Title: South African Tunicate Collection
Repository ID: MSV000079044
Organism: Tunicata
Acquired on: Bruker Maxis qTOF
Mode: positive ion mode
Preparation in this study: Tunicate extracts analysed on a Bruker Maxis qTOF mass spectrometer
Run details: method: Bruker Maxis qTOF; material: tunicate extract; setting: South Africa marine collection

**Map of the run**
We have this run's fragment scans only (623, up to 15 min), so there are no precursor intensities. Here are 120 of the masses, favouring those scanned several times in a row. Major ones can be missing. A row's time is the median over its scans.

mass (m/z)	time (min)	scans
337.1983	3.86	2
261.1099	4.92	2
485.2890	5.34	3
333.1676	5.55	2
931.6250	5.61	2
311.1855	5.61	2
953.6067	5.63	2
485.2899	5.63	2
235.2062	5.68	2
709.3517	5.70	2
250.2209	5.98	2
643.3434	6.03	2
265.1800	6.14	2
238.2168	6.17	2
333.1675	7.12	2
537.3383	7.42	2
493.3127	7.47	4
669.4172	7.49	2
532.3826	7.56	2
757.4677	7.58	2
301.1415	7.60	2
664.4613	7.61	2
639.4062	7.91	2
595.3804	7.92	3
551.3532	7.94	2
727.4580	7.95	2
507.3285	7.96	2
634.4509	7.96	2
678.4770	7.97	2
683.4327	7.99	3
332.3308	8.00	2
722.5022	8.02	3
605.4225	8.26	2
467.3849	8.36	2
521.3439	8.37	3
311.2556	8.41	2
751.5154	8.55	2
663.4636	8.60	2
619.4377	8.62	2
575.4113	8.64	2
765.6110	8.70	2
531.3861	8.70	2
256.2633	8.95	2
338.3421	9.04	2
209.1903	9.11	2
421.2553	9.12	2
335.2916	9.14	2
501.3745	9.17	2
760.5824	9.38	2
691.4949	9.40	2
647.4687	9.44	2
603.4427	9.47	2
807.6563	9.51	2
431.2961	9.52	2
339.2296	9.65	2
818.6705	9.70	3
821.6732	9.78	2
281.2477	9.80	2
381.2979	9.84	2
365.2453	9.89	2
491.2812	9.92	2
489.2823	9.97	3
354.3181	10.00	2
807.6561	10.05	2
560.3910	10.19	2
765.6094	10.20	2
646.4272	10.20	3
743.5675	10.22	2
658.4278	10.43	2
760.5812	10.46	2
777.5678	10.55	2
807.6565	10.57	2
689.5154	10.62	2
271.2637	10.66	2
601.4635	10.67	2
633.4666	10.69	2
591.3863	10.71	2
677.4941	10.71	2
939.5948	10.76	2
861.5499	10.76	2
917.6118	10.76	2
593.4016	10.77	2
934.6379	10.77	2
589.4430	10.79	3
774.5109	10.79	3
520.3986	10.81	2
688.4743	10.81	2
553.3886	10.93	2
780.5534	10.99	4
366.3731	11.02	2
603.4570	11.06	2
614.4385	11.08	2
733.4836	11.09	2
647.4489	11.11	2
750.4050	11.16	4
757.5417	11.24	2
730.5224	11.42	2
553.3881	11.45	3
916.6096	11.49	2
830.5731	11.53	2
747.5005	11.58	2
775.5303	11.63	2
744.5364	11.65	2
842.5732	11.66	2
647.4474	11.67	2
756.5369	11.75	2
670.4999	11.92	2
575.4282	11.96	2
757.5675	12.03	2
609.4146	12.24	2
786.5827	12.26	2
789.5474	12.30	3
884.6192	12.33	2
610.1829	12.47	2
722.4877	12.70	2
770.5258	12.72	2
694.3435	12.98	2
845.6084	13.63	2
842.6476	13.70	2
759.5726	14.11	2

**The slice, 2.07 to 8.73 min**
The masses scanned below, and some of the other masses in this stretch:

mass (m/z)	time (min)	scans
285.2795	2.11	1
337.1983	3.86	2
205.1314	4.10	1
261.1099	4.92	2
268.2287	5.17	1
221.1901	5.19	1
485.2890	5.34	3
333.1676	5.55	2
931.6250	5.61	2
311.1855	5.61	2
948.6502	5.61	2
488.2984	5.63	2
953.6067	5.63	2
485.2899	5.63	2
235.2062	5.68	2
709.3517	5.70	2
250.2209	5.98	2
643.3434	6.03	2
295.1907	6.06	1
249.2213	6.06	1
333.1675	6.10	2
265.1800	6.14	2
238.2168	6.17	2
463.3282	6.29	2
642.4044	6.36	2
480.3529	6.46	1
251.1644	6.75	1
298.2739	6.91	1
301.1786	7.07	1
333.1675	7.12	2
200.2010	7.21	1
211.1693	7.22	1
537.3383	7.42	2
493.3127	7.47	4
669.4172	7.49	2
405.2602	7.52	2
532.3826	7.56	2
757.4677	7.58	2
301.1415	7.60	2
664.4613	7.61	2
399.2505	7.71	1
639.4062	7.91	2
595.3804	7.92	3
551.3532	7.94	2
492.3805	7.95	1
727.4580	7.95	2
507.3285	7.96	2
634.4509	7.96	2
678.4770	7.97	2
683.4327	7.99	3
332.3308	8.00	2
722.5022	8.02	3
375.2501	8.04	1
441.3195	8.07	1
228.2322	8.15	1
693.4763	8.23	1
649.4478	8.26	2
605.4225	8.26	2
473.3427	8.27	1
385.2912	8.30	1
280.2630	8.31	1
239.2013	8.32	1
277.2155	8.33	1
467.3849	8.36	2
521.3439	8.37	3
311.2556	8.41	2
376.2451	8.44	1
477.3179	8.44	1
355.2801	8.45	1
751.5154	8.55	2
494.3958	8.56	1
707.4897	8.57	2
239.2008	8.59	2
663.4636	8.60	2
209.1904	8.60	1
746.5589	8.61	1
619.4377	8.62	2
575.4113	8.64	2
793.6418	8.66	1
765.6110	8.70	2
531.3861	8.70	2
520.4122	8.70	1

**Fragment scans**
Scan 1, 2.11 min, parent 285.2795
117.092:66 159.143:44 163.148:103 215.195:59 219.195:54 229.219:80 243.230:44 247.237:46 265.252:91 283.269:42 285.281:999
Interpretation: Likely formula C18H36O2 ([M+H]+, ion C18H37O2+).

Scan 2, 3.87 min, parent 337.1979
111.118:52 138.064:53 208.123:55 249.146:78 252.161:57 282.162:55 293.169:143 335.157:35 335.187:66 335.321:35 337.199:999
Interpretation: Ion formula probably C15H25N6O3+. This scan alone may not settle the call.

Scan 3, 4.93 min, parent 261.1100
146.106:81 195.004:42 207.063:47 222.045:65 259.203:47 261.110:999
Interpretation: Ion formula probably C13H18NaO4+.

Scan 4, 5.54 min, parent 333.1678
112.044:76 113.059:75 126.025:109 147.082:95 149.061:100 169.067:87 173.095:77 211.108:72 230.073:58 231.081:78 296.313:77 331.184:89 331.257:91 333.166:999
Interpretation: Ion formula probably C17H26NaO5+. This ion alone may not settle the call.

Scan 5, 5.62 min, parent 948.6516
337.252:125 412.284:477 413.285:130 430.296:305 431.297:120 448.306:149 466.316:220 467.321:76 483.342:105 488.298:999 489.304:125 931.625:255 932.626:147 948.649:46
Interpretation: Likely glycocholic acid, CC(CCC(=O)NCC(=O)O)C1CCC2C3C(O)CC4CC(O)CCC4(C)C3CC(O)C12C or a close isomer (C26H43NO6, [2M+NH4]+). (p = 0.87). Class: Steroids and steroid derivatives. This ion alone may not settle the call.
Assigned peaks:
  337.252 = C24H33O+
  483.342 = C26H47N2O6+
  931.625 = C52H87N2O12+
  932.626 = C51H86N3O12+
  948.649 = C52H90N3O12+ precursor

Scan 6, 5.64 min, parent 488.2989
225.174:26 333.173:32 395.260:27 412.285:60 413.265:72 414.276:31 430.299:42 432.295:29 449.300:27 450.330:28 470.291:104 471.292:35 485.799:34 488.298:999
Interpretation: Comes out with scan 5, and together they fit one molecule, C26H43NO6, as [2M+NH4]+ there and [M+Na]+ here. glycocholic acid, CC(CCC(=O)NCC(=O)O)C1CCC2C3C(O)CC4CC(O)CCC4(C)C3CC(O)C12C or a close isomer (C26H43NO6, [M+Na]+). (p = 0.93). Class: Steroids and steroid derivatives.
Assigned peaks:
  333.173 = C19H25O5+
  395.260 = C26H35O3+
  413.265 = C24H38NaO4+
  430.299 = C26H40NO4+
  470.291 = C26H41NNaO5+
  488.298 = C26H43NNaO6+ precursor
Ranked candidates for C26H43NO6 [M+Na]+:
  glycocholic acid, CC(CCC(=O)NCC(=O)O)C1CCC2C3C(O)CC4CC(O)CCC4(C)C3CC(O)C12C, p=0.16
  CC(CCC(=O)NCC(=O)O)C1CCC2C3(O)CCC4CC(O)CCC4(C)C3CC(O)C12C, p=0.14
  CC(CCC(=O)NCC(=O)O)C1CCC2C3CC(O)C4CC(O)CCC4(C)C3CC(O)C12C, p=0.06
  glycohyocholic acid, CC(CCC(=O)NCC(=O)O)C1CCC2C3C(O)C(O)C4CC(O)CCC4(C)C3CCC12C, p=0.06
  something else, p=0.58

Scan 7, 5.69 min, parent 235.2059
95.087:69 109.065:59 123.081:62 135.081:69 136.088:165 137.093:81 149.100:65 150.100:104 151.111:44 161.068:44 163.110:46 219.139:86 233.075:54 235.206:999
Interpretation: Ion formula probably C16H27O+.

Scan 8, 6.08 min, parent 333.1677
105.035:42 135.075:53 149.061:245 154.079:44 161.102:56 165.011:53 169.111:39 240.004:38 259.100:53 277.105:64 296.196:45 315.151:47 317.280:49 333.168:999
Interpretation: Ion formula probably C17H26NaO5+. This ion alone may not settle the call.

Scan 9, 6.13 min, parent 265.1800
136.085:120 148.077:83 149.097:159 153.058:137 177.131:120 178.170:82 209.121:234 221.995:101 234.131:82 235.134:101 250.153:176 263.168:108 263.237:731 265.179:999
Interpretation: Ion formula probably C16H25O3+. Much of the strong signal is not assigned to this ion.

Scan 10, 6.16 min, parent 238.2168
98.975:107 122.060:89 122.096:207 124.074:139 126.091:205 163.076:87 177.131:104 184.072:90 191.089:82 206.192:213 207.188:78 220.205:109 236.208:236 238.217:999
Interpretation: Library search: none. Formula: undetermined. Precursor loses CH4O to 206.192.

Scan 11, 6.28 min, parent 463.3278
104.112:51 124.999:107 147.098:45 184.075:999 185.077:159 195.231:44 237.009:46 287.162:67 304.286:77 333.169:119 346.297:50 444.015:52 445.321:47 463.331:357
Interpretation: Probably SM 18:0;O2, C23H49N2O6P, as [M+H-H2O]+. This scan alone may not settle the call. (p = 0.74).
Assigned peaks:
  445.321 = C23H46N2O4P+
  463.331 = C23H48N2O5P+ precursor

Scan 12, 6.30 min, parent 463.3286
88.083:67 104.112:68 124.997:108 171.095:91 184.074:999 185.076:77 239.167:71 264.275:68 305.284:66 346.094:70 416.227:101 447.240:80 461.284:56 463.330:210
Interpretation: Probably SM 18:0;O2, C23H49N2O6P, as [M+H-H2O]+. (p = 0.79).
Assigned peaks:
  184.074 = C5H15NO4P+
  305.284 = C21H37O+
  463.330 = C23H48N2O5P+ precursor

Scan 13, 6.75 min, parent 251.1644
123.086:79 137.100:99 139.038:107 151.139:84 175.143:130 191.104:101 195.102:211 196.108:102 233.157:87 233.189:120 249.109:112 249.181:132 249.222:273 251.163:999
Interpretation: Ion formula probably C15H23O3+.

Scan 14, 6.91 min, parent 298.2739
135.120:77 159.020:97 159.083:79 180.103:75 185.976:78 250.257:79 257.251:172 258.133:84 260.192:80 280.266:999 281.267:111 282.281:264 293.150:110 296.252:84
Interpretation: Likely formula C18H35NO2 ([M+H]+, ion C18H36NO2+). (p = 0.72).
Assigned peaks:
  280.266 = C18H34NO+

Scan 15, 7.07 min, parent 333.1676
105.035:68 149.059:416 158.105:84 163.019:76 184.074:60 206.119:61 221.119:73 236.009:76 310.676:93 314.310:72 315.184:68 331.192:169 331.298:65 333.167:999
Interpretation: Ion formula probably C17H26NaO5+. This ion alone may not settle the call.

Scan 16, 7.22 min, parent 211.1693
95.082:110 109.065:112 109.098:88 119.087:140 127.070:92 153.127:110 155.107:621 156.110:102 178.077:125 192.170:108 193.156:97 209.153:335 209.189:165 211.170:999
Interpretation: Likely formula C13H22O2 ([M+H]+, ion C13H23O2+).

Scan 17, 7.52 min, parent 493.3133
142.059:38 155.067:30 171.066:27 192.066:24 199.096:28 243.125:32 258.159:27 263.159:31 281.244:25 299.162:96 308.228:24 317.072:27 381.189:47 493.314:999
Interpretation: Ion formula probably C26H46NaO7+. This spectrum alone may not be enough to confirm it.

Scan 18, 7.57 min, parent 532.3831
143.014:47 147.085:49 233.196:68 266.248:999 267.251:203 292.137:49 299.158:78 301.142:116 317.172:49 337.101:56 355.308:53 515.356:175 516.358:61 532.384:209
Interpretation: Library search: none. Formula: undetermined. Precursor loses NH3 to 515.356.

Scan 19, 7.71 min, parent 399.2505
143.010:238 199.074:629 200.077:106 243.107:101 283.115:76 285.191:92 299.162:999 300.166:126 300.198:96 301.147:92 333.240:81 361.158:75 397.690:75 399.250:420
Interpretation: [M+H]+ of C18H39O7P; a weak lead is Tri(butoxyethyl)phosphate, CCCCOCCOP(=O)(OCCOCCCC)OCCOCCCC or something close to it. (p = 0.58). Class: Organic phosphoric acids and derivatives.
Assigned peaks:
  143.010 = C2H8O5P+
  199.074 = C6H16O5P+
  299.162 = C12H28O6P+
  399.250 = C18H40O7P+ precursor
Ranked candidates for C18H39O7P [M+H]+:
  Tri(butoxyethyl)phosphate, CCCCOC(C)OP(=O)(OC(C)OCCCC)OC(C)OCCCC, p=0.39
  tris[1-(2-methylpropoxy)ethyl] phosphate, CC(C)COC(C)OP(=O)(OC(C)OCC(C)C)OC(C)OCC(C)C, p=0.04
  something else, p=0.57

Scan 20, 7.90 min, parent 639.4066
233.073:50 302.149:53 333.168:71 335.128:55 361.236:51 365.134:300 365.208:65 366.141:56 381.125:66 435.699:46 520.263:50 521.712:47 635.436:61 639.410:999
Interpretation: Ion formula probably C33H60NaO10+. This ion alone may not settle the call.

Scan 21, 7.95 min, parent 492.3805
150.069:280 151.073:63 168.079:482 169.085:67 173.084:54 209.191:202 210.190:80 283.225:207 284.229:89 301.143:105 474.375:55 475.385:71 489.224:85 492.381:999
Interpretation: Ion formula probably C26H55NO5P+. (p = 0.64).
Assigned peaks:
  168.079 = C5H15NO3P+
  209.191 = C14H25O+
  474.375 = C26H53NO4P+
  492.381 = C26H55NO5P+ precursor
Ranked candidates for C26H54NO5P [M+H]+:
  CCCCCCCCCCCCCCCCCC(COP(=O)(O)CCCN(C)C)OC(C)=O, p=0.18
  CCCCCCCCCCCCCCCCCCC(COP(O)OCCCCNC)OC=O, p=0.04
  something else, p=0.78

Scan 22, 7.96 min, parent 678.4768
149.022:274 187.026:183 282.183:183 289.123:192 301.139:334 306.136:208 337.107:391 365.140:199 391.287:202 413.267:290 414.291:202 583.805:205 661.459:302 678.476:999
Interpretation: Ion formula probably C35H68NO11+. This scan alone may not settle the call.

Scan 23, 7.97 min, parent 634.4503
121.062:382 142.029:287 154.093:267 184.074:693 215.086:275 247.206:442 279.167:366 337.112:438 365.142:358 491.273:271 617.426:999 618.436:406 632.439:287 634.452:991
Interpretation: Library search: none. Formula: undetermined. Precursor loses NH3 to 617.426.

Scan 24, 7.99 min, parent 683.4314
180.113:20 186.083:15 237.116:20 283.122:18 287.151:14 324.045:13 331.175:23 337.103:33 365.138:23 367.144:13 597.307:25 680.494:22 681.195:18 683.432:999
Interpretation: Ion formula probably C35H64NaO11+. This ion alone may not settle the call.

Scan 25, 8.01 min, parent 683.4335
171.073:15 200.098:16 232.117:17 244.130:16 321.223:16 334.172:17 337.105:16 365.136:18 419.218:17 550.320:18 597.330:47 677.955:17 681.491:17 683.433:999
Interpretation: Ion formula probably C35H64NaO11+. This ion alone may not settle the call.

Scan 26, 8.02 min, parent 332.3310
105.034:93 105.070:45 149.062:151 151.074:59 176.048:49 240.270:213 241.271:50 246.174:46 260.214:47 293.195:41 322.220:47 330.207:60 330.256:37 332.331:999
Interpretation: Benzyl-dimethyl-tetradecylammonium, CCCCCCCCCCCCCC[N+](C)(C)Cc1ccccc1 or a close isomer (C23H42N, [M]+).

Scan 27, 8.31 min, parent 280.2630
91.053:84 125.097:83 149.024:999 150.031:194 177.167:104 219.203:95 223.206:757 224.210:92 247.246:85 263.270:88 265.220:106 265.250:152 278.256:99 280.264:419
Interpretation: Ion formula probably C18H34NO+.

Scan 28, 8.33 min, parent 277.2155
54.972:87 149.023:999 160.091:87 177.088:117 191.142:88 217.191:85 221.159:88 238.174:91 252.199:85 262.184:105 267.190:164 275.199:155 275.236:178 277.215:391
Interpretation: Ion formula probably C18H29O2+. Much of the strong signal is not assigned to this ion.

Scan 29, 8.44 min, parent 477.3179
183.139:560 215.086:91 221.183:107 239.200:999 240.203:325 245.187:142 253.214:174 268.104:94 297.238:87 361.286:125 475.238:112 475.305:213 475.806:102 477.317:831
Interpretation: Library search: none. Formula: undetermined.

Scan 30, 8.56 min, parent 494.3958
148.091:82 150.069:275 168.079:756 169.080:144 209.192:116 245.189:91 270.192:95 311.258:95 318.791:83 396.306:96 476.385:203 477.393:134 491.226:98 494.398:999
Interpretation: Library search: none. Formula candidates: C28H52N3O4+, score 0.44. Precursor loses H2O to 476.385.

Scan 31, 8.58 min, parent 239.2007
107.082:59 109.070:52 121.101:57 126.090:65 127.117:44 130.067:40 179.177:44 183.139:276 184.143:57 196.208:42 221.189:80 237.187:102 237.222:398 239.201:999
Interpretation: Likely formula C15H26O2 ([M+H]+, ion C15H27O2+).

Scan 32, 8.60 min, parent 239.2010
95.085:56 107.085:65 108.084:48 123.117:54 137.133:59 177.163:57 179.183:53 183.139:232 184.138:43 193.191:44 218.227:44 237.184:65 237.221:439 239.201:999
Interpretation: Ion formula C15H27O2+; adduct and structure open.

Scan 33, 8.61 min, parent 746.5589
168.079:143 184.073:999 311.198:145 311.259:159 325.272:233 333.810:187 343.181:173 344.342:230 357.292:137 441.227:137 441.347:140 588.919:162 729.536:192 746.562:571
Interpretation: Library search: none. Formula candidates: C41H82NO6P2+, score 0.18. Precursor loses NH3 to 729.536.

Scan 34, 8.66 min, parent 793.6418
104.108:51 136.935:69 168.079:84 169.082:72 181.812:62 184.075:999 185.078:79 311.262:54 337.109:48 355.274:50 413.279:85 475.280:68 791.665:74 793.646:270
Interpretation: Ion formula probably C43H90N2O8P+. (p = 0.65).
Assigned peaks:
  104.108 = C5H14NO+
  168.079 = C5H15NO3P+
  169.082 = C4H13N2O5+
  793.646 = C43H90N2O8P+ precursor

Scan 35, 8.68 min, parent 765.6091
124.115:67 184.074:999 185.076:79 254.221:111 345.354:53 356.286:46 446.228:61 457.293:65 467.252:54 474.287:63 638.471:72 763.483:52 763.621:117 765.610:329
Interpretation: Tentatively the lipid PC 33:0 (C41H82NO8P, [M+NH4]+). This scan alone may not settle the call. (p = 0.69).
Assigned peaks:
  184.074 = C5H15NO4P+
  345.354 = C25H45+
  457.293 = C21H46O8P+
  765.610 = C41H86N2O8P+ precursor

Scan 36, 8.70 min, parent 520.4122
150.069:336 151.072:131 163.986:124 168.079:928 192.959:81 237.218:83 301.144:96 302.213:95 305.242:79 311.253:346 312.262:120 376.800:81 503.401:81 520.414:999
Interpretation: Ion formula probably C28H59NO5P+. (p = 0.83).
Assigned peaks:
  168.079 = C5H15NO3P+
  520.414 = C28H59NO5P+ precursor
Ranked candidates for C28H58NO5P [M+H]+:
  CCCCCCCCCCCCCCCCCCCC(COP(=O)(O)CCCN(C)C)OC(C)=O, p=0.17
  something else, p=0.83

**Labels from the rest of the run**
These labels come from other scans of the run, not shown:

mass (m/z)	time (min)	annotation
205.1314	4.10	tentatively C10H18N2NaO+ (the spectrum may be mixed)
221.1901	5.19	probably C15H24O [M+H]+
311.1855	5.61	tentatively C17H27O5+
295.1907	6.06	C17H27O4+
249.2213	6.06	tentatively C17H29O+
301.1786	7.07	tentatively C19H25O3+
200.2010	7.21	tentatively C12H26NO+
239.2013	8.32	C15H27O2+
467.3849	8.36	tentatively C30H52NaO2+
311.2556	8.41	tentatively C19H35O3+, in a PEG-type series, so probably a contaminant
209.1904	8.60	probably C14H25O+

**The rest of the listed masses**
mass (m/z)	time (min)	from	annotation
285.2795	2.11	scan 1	probably C18H36O2 [M+H]+
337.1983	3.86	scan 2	tentatively C15H25N6O3+
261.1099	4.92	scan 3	tentatively C13H18NaO4+
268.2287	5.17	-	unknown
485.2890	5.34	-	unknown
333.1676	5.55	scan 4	tentatively C17H26NaO5+
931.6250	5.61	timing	probably [2M+H]+ of the molecule that gives 488.2984 (glycocholic acid or an isomer)
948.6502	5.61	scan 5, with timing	probably [2M+NH4]+ of the molecule that gives 488.2984 (glycocholic acid or an isomer)
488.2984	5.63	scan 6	glycocholic acid or an isomer, C26H43NO6 [M+Na]+
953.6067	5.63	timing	probably [2M+Na]+ of the molecule that gives 488.2984 (glycocholic acid or an isomer)
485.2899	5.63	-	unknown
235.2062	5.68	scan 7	tentatively C16H27O+
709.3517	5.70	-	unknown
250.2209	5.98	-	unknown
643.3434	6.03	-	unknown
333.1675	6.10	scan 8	tentatively C17H26NaO5+
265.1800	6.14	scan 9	tentatively C16H25O3+ (the spectrum may be mixed)
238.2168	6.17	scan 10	unknown
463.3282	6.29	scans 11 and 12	likely SM 18:0;O2, C23H49N2O6P [M+H-H2O]+
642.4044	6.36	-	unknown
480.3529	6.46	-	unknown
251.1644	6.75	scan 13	tentatively C15H23O3+
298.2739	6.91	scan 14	probably C18H35NO2 [M+H]+
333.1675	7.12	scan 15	tentatively C17H26NaO5+
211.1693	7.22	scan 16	probably C13H22O2 [M+H]+
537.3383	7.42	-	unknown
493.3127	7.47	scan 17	tentatively C26H46NaO7+
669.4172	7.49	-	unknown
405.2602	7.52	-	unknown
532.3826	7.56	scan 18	unknown
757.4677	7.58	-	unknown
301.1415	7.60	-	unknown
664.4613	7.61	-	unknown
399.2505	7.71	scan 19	tentatively Tri(butoxyethyl)phosphate or an isomer, C18H39O7P [M+H]+, usually a lab contaminant
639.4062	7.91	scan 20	tentatively C33H60NaO10+, in a PEG-type series, so probably a contaminant
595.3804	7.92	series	probably a PEG-type polymer or detergent, one of a series 44.026 Da apart in neutral mass
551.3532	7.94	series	probably a PEG-type polymer or detergent, one of a series 44.026 Da apart in neutral mass
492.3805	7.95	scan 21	tentatively C26H55NO5P+
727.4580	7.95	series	probably a PEG-type polymer or detergent, one of a series 44.026 Da apart in neutral mass
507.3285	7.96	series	probably a PEG-type polymer or detergent, one of a series 44.026 Da apart in neutral mass
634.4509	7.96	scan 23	unknown
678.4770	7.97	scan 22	tentatively C35H68NO11+
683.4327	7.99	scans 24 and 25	tentatively C35H64NaO11+, in a PEG-type series, so probably a contaminant
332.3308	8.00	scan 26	likely Benzyl-dimethyl-tetradecylammonium or an isomer, C23H42N [M]+, usually a lab contaminant
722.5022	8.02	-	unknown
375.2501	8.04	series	probably a PEG-type polymer or detergent, one of a series 44.026 Da apart in neutral mass
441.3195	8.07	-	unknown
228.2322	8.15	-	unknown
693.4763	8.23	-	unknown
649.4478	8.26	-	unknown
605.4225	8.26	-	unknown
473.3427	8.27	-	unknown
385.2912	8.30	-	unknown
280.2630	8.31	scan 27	tentatively C18H34NO+
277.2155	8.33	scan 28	tentatively C18H29O2+ (the spectrum may be mixed)
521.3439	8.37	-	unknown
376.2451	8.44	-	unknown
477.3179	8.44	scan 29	unknown
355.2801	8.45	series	probably a PEG-type polymer or detergent, one of a series 44.026 Da apart in neutral mass
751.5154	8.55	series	probably a PEG-type polymer or detergent, one of a series 44.026 Da apart in neutral mass
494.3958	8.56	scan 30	unknown
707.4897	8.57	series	probably a PEG-type polymer or detergent, one of a series 44.026 Da apart in neutral mass
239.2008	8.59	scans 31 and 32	probably C15H26O2 [M+H]+
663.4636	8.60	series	probably a PEG-type polymer or detergent, one of a series 44.026 Da apart in neutral mass
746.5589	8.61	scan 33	unknown
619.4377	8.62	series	probably a PEG-type polymer or detergent, one of a series 44.026 Da apart in neutral mass
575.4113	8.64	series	probably a PEG-type polymer or detergent, one of a series 44.026 Da apart in neutral mass
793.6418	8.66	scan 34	tentatively C43H90N2O8P+
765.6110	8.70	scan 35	tentatively PC 33:0, C41H82NO8P [M+NH4]+
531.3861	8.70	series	probably a PEG-type polymer or detergent, one of a series 44.026 Da apart in neutral mass
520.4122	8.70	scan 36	tentatively C28H59NO5P+

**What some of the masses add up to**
- At 5.63 min, 4 masses probably come from one molecule, glycocholic acid or an isomer (C26H43NO6): 488.2984 [M+Na]+, 931.6250 [2M+H]+, 953.6067 [2M+Na]+ and 948.6502 [2M+NH4]+.